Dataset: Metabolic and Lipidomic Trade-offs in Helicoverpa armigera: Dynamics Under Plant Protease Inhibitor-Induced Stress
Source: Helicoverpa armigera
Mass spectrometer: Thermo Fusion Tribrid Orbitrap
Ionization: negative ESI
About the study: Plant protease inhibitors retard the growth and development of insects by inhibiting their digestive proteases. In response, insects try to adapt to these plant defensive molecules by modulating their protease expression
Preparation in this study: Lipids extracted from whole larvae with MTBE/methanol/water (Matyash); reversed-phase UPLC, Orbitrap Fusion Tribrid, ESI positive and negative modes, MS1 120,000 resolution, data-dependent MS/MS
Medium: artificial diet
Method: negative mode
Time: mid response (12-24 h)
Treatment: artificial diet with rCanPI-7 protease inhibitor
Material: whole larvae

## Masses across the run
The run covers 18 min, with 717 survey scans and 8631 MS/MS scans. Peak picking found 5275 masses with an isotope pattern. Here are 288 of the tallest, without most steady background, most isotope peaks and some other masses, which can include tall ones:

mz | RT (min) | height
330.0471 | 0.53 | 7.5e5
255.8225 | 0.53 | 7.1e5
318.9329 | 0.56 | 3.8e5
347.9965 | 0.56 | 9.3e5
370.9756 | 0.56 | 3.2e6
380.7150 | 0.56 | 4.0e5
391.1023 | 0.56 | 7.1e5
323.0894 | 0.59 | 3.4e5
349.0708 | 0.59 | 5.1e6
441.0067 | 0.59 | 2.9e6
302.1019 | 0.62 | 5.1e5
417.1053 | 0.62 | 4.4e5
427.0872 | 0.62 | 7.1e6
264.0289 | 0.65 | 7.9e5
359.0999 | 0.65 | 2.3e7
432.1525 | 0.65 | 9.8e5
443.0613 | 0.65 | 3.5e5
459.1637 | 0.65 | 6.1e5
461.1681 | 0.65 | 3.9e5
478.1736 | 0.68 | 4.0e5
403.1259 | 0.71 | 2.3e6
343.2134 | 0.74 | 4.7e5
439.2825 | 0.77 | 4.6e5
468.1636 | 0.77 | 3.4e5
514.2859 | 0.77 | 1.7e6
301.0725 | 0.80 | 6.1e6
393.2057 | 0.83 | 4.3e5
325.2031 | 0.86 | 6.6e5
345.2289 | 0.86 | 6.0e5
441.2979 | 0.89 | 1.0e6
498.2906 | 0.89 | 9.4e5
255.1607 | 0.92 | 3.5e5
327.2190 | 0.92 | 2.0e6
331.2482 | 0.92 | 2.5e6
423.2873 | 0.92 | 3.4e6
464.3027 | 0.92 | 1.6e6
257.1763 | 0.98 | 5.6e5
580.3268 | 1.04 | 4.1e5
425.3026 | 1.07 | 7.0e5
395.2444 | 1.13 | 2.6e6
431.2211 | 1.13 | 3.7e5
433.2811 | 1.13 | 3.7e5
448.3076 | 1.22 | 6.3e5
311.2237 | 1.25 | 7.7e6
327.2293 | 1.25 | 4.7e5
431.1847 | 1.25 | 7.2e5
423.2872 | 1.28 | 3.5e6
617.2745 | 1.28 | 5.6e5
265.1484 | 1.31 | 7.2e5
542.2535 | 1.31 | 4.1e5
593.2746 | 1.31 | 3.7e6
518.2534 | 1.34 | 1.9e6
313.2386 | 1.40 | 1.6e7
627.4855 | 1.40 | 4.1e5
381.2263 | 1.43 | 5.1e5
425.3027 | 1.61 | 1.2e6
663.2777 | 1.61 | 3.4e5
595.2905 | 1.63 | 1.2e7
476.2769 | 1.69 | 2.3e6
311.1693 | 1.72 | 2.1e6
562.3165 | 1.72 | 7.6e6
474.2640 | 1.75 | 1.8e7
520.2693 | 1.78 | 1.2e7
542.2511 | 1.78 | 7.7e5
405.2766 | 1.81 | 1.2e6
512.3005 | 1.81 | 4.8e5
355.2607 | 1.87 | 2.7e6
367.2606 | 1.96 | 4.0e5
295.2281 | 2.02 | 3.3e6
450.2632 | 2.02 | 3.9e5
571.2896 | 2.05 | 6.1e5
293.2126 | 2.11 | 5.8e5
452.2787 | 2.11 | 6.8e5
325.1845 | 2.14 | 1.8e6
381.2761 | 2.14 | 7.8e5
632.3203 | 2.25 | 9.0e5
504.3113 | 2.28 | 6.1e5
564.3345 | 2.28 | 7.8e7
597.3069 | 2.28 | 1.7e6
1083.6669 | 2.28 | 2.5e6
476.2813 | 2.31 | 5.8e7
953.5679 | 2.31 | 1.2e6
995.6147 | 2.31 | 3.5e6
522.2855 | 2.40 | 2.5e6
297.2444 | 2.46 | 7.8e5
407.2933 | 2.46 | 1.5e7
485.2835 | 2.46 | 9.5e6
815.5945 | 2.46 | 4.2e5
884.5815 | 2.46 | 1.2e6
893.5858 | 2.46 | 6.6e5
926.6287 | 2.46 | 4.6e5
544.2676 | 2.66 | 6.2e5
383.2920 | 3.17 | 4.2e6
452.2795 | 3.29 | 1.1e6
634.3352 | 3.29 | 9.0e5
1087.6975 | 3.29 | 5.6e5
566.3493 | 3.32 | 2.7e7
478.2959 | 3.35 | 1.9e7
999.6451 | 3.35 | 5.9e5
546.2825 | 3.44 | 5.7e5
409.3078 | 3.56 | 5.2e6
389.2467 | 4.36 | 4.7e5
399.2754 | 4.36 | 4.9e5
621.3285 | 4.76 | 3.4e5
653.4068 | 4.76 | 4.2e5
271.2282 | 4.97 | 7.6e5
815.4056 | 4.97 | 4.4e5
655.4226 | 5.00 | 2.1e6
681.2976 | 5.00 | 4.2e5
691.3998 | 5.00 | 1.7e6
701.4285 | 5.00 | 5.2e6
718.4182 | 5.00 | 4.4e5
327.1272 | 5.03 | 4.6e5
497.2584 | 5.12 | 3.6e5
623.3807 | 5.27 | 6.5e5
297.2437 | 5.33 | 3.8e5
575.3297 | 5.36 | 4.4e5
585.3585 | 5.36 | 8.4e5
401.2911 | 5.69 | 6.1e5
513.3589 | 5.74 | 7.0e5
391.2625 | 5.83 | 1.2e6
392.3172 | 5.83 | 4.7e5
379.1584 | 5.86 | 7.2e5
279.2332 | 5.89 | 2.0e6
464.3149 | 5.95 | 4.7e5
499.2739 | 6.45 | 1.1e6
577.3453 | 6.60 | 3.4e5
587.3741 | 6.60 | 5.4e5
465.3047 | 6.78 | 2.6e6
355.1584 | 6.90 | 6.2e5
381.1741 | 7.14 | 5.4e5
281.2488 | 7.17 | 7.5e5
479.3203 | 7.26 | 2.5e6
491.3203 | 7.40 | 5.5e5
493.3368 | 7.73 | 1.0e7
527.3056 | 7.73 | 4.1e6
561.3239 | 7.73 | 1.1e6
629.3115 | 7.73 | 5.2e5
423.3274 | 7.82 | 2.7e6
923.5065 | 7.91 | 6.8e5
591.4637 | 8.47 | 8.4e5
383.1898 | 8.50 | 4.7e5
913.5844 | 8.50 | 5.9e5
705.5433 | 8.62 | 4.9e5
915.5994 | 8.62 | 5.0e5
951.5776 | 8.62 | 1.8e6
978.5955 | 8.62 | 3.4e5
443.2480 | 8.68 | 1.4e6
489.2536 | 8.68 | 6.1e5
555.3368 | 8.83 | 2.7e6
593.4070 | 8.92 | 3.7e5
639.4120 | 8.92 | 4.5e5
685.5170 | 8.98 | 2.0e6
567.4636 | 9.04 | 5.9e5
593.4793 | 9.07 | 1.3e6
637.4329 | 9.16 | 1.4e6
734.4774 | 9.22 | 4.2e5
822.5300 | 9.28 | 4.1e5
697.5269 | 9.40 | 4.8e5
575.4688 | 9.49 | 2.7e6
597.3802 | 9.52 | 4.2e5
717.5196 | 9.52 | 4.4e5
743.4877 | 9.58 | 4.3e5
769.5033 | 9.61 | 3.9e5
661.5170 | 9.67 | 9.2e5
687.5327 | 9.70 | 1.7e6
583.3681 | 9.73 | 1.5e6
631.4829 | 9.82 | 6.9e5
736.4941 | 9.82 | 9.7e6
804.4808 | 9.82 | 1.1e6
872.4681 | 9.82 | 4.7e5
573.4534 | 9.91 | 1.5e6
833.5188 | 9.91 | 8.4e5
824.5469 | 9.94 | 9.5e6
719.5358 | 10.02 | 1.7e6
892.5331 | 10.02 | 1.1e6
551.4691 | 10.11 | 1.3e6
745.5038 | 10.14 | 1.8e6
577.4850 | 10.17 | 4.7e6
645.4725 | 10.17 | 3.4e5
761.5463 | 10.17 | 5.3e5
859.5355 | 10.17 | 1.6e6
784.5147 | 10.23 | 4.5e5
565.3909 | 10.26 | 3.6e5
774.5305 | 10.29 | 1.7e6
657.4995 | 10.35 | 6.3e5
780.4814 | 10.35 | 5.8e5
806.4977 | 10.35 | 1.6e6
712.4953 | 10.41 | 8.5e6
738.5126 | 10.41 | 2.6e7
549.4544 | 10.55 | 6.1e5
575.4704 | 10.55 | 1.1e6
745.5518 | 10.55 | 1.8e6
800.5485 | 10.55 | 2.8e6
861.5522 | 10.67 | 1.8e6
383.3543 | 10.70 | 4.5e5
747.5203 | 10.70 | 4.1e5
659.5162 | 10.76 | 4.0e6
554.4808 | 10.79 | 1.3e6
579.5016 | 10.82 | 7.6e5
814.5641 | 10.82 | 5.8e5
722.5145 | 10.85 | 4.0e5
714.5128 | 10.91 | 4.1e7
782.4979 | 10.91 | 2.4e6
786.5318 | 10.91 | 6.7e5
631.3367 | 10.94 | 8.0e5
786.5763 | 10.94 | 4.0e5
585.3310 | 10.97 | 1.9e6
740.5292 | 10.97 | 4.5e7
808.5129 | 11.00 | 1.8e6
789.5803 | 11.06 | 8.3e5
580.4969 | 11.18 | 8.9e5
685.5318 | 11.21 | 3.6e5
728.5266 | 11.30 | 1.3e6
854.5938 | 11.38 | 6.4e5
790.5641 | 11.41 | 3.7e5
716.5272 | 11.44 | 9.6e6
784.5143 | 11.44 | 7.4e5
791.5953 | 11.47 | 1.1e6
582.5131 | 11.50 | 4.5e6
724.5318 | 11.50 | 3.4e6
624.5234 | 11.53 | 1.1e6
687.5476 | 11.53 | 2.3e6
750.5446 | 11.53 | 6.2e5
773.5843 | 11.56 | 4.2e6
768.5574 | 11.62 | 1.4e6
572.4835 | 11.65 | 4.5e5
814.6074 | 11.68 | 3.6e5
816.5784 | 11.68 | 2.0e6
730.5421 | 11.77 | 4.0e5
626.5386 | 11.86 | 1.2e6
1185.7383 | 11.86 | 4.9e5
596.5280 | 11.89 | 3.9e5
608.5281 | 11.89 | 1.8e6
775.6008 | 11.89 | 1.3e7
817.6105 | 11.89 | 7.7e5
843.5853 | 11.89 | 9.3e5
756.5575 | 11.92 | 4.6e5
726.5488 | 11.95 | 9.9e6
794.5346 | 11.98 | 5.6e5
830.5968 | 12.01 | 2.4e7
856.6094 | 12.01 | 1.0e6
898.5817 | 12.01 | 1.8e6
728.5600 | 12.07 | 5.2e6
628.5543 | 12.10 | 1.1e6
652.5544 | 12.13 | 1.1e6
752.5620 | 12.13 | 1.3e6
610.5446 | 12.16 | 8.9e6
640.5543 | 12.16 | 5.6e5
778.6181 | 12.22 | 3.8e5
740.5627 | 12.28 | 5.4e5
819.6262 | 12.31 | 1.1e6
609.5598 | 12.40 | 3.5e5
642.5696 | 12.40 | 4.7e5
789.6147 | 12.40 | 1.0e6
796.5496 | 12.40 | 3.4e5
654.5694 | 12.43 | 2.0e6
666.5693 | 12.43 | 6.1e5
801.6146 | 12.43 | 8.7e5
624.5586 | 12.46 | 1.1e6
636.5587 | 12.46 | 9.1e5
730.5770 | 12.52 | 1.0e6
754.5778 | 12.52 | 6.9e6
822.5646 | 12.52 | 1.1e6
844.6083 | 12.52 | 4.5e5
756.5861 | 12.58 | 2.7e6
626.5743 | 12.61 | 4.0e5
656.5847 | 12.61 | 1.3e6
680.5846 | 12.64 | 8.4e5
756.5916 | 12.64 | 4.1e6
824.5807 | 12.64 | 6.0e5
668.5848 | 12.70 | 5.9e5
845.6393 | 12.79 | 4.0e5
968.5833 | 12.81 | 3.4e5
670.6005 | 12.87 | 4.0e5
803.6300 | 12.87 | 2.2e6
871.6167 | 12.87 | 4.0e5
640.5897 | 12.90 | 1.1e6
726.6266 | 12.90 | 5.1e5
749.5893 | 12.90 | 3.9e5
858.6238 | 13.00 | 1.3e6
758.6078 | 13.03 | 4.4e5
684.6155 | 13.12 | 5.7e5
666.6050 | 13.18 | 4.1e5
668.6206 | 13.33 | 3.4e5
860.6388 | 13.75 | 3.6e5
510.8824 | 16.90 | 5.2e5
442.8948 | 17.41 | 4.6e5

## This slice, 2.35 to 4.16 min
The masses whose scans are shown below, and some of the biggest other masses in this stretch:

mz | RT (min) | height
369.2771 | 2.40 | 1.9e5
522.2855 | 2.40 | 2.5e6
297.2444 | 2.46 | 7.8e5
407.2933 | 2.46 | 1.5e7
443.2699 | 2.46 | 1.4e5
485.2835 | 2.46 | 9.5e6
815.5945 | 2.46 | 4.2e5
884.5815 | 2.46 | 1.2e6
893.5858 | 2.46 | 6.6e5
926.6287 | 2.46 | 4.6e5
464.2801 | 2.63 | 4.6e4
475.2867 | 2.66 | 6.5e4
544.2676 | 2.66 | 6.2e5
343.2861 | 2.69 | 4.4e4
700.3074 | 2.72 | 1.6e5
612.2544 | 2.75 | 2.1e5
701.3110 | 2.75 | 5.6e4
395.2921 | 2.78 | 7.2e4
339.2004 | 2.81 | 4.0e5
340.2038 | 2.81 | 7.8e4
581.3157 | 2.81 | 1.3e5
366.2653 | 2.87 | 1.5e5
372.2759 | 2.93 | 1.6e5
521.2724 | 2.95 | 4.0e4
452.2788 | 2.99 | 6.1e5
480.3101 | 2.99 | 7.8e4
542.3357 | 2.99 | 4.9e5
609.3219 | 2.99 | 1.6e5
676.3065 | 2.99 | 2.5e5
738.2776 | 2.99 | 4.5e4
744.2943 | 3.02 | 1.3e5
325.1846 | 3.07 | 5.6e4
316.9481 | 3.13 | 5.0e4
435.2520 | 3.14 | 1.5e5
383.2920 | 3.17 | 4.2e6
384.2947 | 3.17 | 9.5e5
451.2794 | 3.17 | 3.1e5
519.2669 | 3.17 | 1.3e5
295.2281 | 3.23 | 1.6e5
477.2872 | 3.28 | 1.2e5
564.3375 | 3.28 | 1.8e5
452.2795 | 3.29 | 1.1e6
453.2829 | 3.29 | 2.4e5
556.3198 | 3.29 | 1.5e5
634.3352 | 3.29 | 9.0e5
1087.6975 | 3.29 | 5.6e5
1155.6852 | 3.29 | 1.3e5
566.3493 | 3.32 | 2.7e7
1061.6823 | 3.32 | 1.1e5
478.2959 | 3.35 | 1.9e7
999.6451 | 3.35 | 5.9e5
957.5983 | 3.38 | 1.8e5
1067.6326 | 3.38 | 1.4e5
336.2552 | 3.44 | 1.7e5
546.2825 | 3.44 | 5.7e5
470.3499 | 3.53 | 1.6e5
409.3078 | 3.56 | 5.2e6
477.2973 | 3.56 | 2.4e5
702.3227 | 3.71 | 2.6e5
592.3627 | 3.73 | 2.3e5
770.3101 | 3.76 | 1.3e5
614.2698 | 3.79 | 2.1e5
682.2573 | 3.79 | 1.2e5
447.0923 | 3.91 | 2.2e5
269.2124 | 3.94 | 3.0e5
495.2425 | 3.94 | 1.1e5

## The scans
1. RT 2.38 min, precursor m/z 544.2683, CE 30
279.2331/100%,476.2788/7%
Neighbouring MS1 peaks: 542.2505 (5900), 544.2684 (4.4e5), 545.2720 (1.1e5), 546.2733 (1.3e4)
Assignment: Level 4: C26H44NO9P | [M-H]-.
Peak formulas, by exact mass:
- m/z 279.2331 C18H31O2-

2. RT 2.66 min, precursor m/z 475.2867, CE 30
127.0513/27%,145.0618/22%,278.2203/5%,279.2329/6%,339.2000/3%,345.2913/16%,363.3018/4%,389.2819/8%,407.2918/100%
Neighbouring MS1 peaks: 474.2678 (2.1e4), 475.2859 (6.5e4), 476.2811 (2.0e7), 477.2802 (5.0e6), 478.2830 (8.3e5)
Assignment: Formula candidates: C23H43N2O6S-, score 0.21.

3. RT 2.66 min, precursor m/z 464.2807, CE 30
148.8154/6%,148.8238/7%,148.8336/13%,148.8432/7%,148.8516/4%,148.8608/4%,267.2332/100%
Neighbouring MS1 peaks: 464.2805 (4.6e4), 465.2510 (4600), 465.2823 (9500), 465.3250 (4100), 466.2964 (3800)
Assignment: Probably LPE 17:1, C22H44NO7P, as [M-H]-. A better scan would help confirm this.
Peak formulas, by exact mass:
- m/z 267.2332 C17H31O2- loss of C5H12NO5P

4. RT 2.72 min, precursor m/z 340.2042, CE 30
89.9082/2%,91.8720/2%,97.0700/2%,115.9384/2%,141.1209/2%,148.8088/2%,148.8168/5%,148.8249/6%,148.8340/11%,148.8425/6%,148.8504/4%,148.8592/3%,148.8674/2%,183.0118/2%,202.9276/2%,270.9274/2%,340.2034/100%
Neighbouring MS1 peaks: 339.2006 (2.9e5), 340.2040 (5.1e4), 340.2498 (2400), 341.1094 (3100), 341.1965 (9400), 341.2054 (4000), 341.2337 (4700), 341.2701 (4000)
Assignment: Tentative composition C19H31O3S-. What was isolated is the M+1 isotope of that ion.

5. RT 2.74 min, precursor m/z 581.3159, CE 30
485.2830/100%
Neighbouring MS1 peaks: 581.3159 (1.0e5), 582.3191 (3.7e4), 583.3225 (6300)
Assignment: Formula candidates: C33H46N2O5P-, score 0.12.

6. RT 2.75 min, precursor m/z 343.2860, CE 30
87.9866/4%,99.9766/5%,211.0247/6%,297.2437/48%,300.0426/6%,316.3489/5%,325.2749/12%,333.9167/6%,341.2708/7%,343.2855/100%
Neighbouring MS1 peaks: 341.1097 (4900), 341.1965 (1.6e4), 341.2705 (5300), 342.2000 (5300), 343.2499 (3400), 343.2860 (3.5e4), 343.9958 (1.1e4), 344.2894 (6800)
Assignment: The ion is C20H39O4-. A better scan would help confirm this.
Ranked candidates for C20H40O4 [M-H]-:
- ethyl 10,18-dihydroxyoctadecanoate, CCOC(=O)CCCCCCCCC(O)CCCCCCCCO: 11%
- ethyl 9,18-dihydroxyoctadecanoate, CCOC(=O)CCCCCCCC(O)CCCCCCCCCO: 6%
- 10,20-Dihydroxyeicosanoic acid, O=C(O)CCCCCCCCC(O)CCCCCCCCCCO: 3%
- other: 80%
Peak formulas, by exact mass:
- m/z 297.2437 C18H33O3- loss of C2H6O
- m/z 325.2749 C20H37O3- loss of H2O
- m/z 343.2855 C20H39O4- precursor

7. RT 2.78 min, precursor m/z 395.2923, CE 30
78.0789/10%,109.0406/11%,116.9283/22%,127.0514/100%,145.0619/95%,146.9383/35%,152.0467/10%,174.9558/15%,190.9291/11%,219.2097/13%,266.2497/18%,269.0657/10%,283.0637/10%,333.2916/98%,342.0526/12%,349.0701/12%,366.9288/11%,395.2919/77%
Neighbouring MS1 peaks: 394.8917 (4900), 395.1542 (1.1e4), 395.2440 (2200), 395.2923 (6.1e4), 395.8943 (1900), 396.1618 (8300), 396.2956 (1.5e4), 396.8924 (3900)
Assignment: Ion C22H39N2O4-, likely [M-H]- of C22H40N2O4; structure open. Class: Carboxylic acids and derivatives.
Peak formulas, by exact mass:
- m/z 109.0406 C5H5N2O-
- m/z 127.0514 C5H7N2O2-
- m/z 145.0619 C5H9N2O3-
- m/z 266.2497 C17H32NO- loss of C5H7NO3
- m/z 333.2916 C21H37N2O- loss of CH2O3
- m/z 395.2919 C22H39N2O4- precursor

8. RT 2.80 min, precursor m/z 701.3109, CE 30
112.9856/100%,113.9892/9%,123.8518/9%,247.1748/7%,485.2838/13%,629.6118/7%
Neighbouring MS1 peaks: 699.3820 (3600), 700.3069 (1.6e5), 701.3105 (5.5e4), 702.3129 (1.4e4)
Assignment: Formula candidates: C37H45ClF3N4O4-, score 0.12.

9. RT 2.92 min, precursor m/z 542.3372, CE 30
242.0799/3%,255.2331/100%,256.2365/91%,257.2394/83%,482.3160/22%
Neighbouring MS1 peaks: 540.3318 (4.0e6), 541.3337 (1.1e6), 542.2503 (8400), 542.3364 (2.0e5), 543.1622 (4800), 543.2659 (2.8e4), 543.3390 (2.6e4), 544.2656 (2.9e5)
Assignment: A weak lead: LPC 16:0, C24H50NO7P, [M+HCOO]-. What was isolated is the M+2 isotope of that ion.

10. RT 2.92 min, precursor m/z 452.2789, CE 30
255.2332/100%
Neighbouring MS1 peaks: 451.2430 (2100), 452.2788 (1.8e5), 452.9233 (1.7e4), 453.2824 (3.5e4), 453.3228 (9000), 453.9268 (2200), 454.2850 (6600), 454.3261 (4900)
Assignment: A weak lead: LPE 16:0, C21H44NO7P, [M-H]-.
Peak formulas, by exact mass:
- m/z 255.2332 C16H31O2- loss of C5H12NO5P

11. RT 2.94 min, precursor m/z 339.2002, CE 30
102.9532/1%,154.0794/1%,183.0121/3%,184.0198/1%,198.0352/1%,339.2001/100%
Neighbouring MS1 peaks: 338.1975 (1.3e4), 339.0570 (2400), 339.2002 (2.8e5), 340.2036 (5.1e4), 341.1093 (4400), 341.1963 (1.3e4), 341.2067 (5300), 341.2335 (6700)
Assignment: Ion C19H31O3S-, likely [M-H]- of C19H32O3S; structure open. Class: Benzene and substituted derivatives.
Ranked candidates for C19H32O3S [M-H]-:
- 4-tridecylbenzenesulfonic acid, CCCCCCCCCCCCCc1ccc(S(=O)(=O)O)cc1: 48%
- 4-tridecan-3-ylbenzenesulfonic acid, CCCCCCCCCCC(CC)c1ccc(S(=O)(=O)O)cc1: 4%
- 4-(5-methyldodecan-3-yl)benzenesulfonic acid, CCCCCCCC(C)CC(CC)c1ccc(S(=O)(=O)O)cc1: 3%
- other: 45%
Peak formulas, by exact mass:
- m/z 154.0794 C12H10-•
- m/z 183.0121 C8H7O3S- loss of C11H24
- m/z 184.0198 C8H8O3S-•
- m/z 198.0352 C9H10O3S-•
- m/z 339.2001 C19H31O3S- precursor

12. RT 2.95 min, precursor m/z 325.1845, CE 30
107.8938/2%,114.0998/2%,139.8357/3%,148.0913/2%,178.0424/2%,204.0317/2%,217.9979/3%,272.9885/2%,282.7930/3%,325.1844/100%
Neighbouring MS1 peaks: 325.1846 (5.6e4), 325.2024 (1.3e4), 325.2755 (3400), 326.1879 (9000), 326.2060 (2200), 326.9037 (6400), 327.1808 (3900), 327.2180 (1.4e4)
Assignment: The ion is C18H29O3S-. A better scan would help confirm this.

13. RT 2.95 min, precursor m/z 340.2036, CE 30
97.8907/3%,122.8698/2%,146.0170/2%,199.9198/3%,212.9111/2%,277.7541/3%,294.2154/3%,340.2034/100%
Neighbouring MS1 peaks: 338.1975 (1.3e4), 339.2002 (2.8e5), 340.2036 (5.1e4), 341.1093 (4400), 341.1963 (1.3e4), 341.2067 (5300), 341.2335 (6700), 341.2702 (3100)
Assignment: Tentative composition C19H31O3S-. What was isolated is the M+1 isotope of that ion.

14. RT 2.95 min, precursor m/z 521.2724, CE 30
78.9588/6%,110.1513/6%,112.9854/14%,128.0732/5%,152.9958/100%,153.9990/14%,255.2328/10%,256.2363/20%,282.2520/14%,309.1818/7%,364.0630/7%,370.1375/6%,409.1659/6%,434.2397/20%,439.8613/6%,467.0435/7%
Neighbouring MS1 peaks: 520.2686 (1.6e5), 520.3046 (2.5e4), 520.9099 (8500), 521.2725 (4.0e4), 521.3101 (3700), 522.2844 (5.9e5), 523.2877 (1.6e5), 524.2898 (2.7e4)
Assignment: A weak lead: LPS 18:2, C24H44NO9P, [M-H]-. What was isolated is the M+1 isotope of that ion.

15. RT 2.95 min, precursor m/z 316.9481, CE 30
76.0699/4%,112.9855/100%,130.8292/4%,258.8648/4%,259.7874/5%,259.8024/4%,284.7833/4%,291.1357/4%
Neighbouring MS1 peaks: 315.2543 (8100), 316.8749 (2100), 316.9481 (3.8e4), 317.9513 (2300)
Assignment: Likely inorganic or metal-containing ion.

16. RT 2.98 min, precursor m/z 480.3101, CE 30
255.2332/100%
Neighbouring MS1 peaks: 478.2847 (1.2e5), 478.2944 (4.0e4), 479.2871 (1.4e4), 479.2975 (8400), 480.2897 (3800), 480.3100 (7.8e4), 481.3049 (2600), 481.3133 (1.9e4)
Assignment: Tentative composition C23H47NO7P-.
Peak formulas, by exact mass:
- m/z 255.2332 C16H31O2-

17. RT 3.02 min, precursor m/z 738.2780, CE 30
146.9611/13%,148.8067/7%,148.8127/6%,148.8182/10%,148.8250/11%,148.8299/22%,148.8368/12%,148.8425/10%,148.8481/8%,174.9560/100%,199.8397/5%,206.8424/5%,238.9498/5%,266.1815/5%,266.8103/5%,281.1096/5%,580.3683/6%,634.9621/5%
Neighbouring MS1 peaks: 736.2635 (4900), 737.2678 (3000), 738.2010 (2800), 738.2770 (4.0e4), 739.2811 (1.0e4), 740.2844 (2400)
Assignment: Formula candidates: C30H50N3O14P2-, score 0.14.

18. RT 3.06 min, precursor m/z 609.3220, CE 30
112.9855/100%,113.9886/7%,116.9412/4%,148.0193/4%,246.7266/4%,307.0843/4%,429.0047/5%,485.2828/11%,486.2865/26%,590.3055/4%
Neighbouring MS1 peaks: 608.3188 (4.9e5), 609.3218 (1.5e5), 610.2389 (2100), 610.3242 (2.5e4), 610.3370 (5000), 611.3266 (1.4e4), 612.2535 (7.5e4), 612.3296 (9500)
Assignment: Formula candidates: C23H53N4O10S2-, score 0.34.

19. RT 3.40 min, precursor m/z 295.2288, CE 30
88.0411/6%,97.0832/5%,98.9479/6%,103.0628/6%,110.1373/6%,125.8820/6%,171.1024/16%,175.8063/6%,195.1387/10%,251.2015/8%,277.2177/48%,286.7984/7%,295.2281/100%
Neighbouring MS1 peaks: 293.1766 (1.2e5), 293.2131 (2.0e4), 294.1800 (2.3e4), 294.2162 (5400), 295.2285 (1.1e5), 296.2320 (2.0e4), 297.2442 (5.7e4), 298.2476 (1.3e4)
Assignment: The ion is C18H31O3-. Class: Fatty Acyls. A better scan would help confirm this.
Peak formulas, by exact mass:
- m/z 171.1024 C9H15O3- loss of C9H16
- m/z 195.1387 C12H19O2- loss of C6H12O
- m/z 251.2015 C16H27O2- loss of C2H4O
- m/z 277.2177 C18H29O2- loss of H2O
- m/z 295.2281 C18H31O3- precursor

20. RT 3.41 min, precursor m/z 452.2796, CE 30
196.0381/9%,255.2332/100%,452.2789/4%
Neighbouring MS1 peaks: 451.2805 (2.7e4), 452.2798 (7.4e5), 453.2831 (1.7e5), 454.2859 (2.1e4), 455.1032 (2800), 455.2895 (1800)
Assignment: Probably LPE 16:0, C21H44NO7P, as [M-H]-.
Peak formulas, by exact mass:
- m/z 196.0381 C5H11NO5P-
- m/z 255.2332 C16H31O2- loss of C5H12NO5P
- m/z 452.2789 C21H43NO7P- precursor

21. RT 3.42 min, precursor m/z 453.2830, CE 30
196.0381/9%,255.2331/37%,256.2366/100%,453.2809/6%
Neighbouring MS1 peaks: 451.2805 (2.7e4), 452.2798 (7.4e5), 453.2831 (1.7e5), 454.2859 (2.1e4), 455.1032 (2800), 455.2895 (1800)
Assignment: The ion is C21H43NO7P-. What was isolated is the M+1 isotope of that ion.

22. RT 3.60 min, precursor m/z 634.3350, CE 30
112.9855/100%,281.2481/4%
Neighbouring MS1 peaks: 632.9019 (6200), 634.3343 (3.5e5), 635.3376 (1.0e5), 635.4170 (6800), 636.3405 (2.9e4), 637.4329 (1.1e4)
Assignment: Tentative composition C28H54NNaO11P-. This ion alone may not settle the call.
Peak formulas, by exact mass:
- m/z 112.9855 C2H2NaO4-
- m/z 281.2481 C18H33O2-

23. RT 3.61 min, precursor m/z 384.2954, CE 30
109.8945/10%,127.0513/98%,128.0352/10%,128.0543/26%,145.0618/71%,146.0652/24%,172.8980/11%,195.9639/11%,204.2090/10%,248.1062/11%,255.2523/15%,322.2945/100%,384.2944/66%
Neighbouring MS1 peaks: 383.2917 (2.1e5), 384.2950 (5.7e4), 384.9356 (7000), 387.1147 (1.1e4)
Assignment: The ion is C21H39N2O4-. What was isolated is the M+1 isotope of that ion.

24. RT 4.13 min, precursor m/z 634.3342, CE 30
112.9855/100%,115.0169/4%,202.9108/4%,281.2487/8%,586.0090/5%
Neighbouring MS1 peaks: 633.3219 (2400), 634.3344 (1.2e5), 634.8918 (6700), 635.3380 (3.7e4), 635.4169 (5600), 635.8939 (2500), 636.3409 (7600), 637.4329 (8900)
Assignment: Tentative composition C28H54NNaO11P-. This ion alone may not settle the call.
Peak formulas, by exact mass:
- m/z 112.9855 C2H2NaO4-
- m/z 281.2487 C18H33O2-

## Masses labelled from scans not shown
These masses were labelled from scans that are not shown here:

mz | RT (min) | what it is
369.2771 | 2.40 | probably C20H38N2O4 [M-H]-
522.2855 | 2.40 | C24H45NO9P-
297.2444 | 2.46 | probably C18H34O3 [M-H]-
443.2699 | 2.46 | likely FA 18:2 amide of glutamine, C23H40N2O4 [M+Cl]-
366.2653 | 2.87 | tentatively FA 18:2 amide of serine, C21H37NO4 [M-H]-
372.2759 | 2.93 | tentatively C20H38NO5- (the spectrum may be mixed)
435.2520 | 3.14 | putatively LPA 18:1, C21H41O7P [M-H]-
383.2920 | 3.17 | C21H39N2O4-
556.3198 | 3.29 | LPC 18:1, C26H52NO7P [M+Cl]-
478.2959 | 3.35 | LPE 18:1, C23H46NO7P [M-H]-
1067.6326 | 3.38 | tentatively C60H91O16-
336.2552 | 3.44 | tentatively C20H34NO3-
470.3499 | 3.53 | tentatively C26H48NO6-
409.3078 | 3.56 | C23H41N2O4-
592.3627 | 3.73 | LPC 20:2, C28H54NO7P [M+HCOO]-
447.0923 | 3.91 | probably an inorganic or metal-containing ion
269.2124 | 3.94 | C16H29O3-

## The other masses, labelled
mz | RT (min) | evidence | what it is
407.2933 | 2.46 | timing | probably [M-H]- of the molecule that gives 443.2699 (likely FA 18:2 amide of glutamine)
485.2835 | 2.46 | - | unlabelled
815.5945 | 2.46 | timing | probably [2M-H]- of the molecule that gives 443.2699 (likely FA 18:2 amide of glutamine)
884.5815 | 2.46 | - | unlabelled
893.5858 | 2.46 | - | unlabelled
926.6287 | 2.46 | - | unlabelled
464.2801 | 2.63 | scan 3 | likely LPE 17:1, C22H44NO7P [M-H]-, often an added standard
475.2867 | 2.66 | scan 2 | unlabelled
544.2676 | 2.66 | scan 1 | probably C26H44NO9P [M-H]-
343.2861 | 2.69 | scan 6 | probably C20H39O4-
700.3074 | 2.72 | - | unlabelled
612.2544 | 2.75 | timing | probably [M-H+HCOONa]- of the molecule that gives 544.2676 (C26H44NO9P)
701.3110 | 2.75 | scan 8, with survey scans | probably an isotope peak of 700.3074
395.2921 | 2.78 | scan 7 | probably C22H40N2O4 [M-H]-
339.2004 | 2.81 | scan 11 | probably C19H32O3S [M-H]-
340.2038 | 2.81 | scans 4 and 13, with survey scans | probably an isotope peak of 339.2004
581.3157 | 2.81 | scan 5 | unlabelled
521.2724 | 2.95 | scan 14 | perhaps an isotope peak of C24H43NO9P-
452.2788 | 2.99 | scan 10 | tentatively LPE 16:0, C21H44NO7P [M-H]-
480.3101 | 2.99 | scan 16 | tentatively C23H47NO7P-
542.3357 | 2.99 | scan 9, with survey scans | probably an isotope peak of 540.3320
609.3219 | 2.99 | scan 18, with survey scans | probably an isotope peak of 608.3188
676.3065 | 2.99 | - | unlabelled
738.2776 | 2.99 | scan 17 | unlabelled
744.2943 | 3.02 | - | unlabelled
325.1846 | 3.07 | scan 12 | probably C18H29O3S-
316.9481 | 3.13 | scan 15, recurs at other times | probably an inorganic or metal-containing ion (perhaps background, or a peak's tail)
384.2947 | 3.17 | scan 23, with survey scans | probably an isotope peak of 383.2920
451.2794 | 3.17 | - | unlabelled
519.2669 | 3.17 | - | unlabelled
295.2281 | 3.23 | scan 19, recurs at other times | probably C18H31O3- (perhaps background, or a peak's tail)
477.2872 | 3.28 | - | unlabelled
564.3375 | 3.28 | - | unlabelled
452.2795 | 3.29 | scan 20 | likely LPE 16:0, C21H44NO7P [M-H]-
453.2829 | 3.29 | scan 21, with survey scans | probably an isotope peak of 452.2795
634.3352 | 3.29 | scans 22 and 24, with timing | tentatively C28H54NNaO11P-, though it may just be [M+CF3COO]- of the molecule that gives 556.3198 (LPC 18:1)
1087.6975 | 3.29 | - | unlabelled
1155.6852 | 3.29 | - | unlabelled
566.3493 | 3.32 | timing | probably [M+HCOO]- of the molecule that gives 556.3198 (LPC 18:1)
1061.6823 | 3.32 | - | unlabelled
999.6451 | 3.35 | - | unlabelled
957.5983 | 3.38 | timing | probably [2M-H]- of the molecule that gives 478.2959 (LPE 18:1)
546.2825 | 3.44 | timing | probably [M-H+HCOONa]- of the molecule that gives 478.2959 (LPE 18:1)
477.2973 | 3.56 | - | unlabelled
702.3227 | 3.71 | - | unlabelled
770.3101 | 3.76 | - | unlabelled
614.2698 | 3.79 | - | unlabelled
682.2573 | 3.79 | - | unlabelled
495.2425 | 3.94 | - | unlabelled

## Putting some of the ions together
- At 2.46 min, 3 masses probably come from one molecule, likely FA 18:2 amide of glutamine (C23H40N2O4): 443.2699 [M+Cl]-, 407.2933 [M-H]- and 815.5945 [2M-H]-.
- At 2.66 min, 2 masses probably come from one molecule, C26H44NO9P: 544.2676 [M-H]- and 612.2544 [M-H+HCOONa]-.
- At 3.29 min, 2 masses probably come from one molecule, LPC 18:1 (C26H52NO7P): 556.3198 [M+Cl]- and 566.3493 [M+HCOO]-.
- At 3.35 min, 3 masses probably come from one molecule, LPE 18:1 (C23H46NO7P): 478.2959 [M-H]-, 546.2825 [M-H+HCOONa]- and 957.5983 [2M-H]-.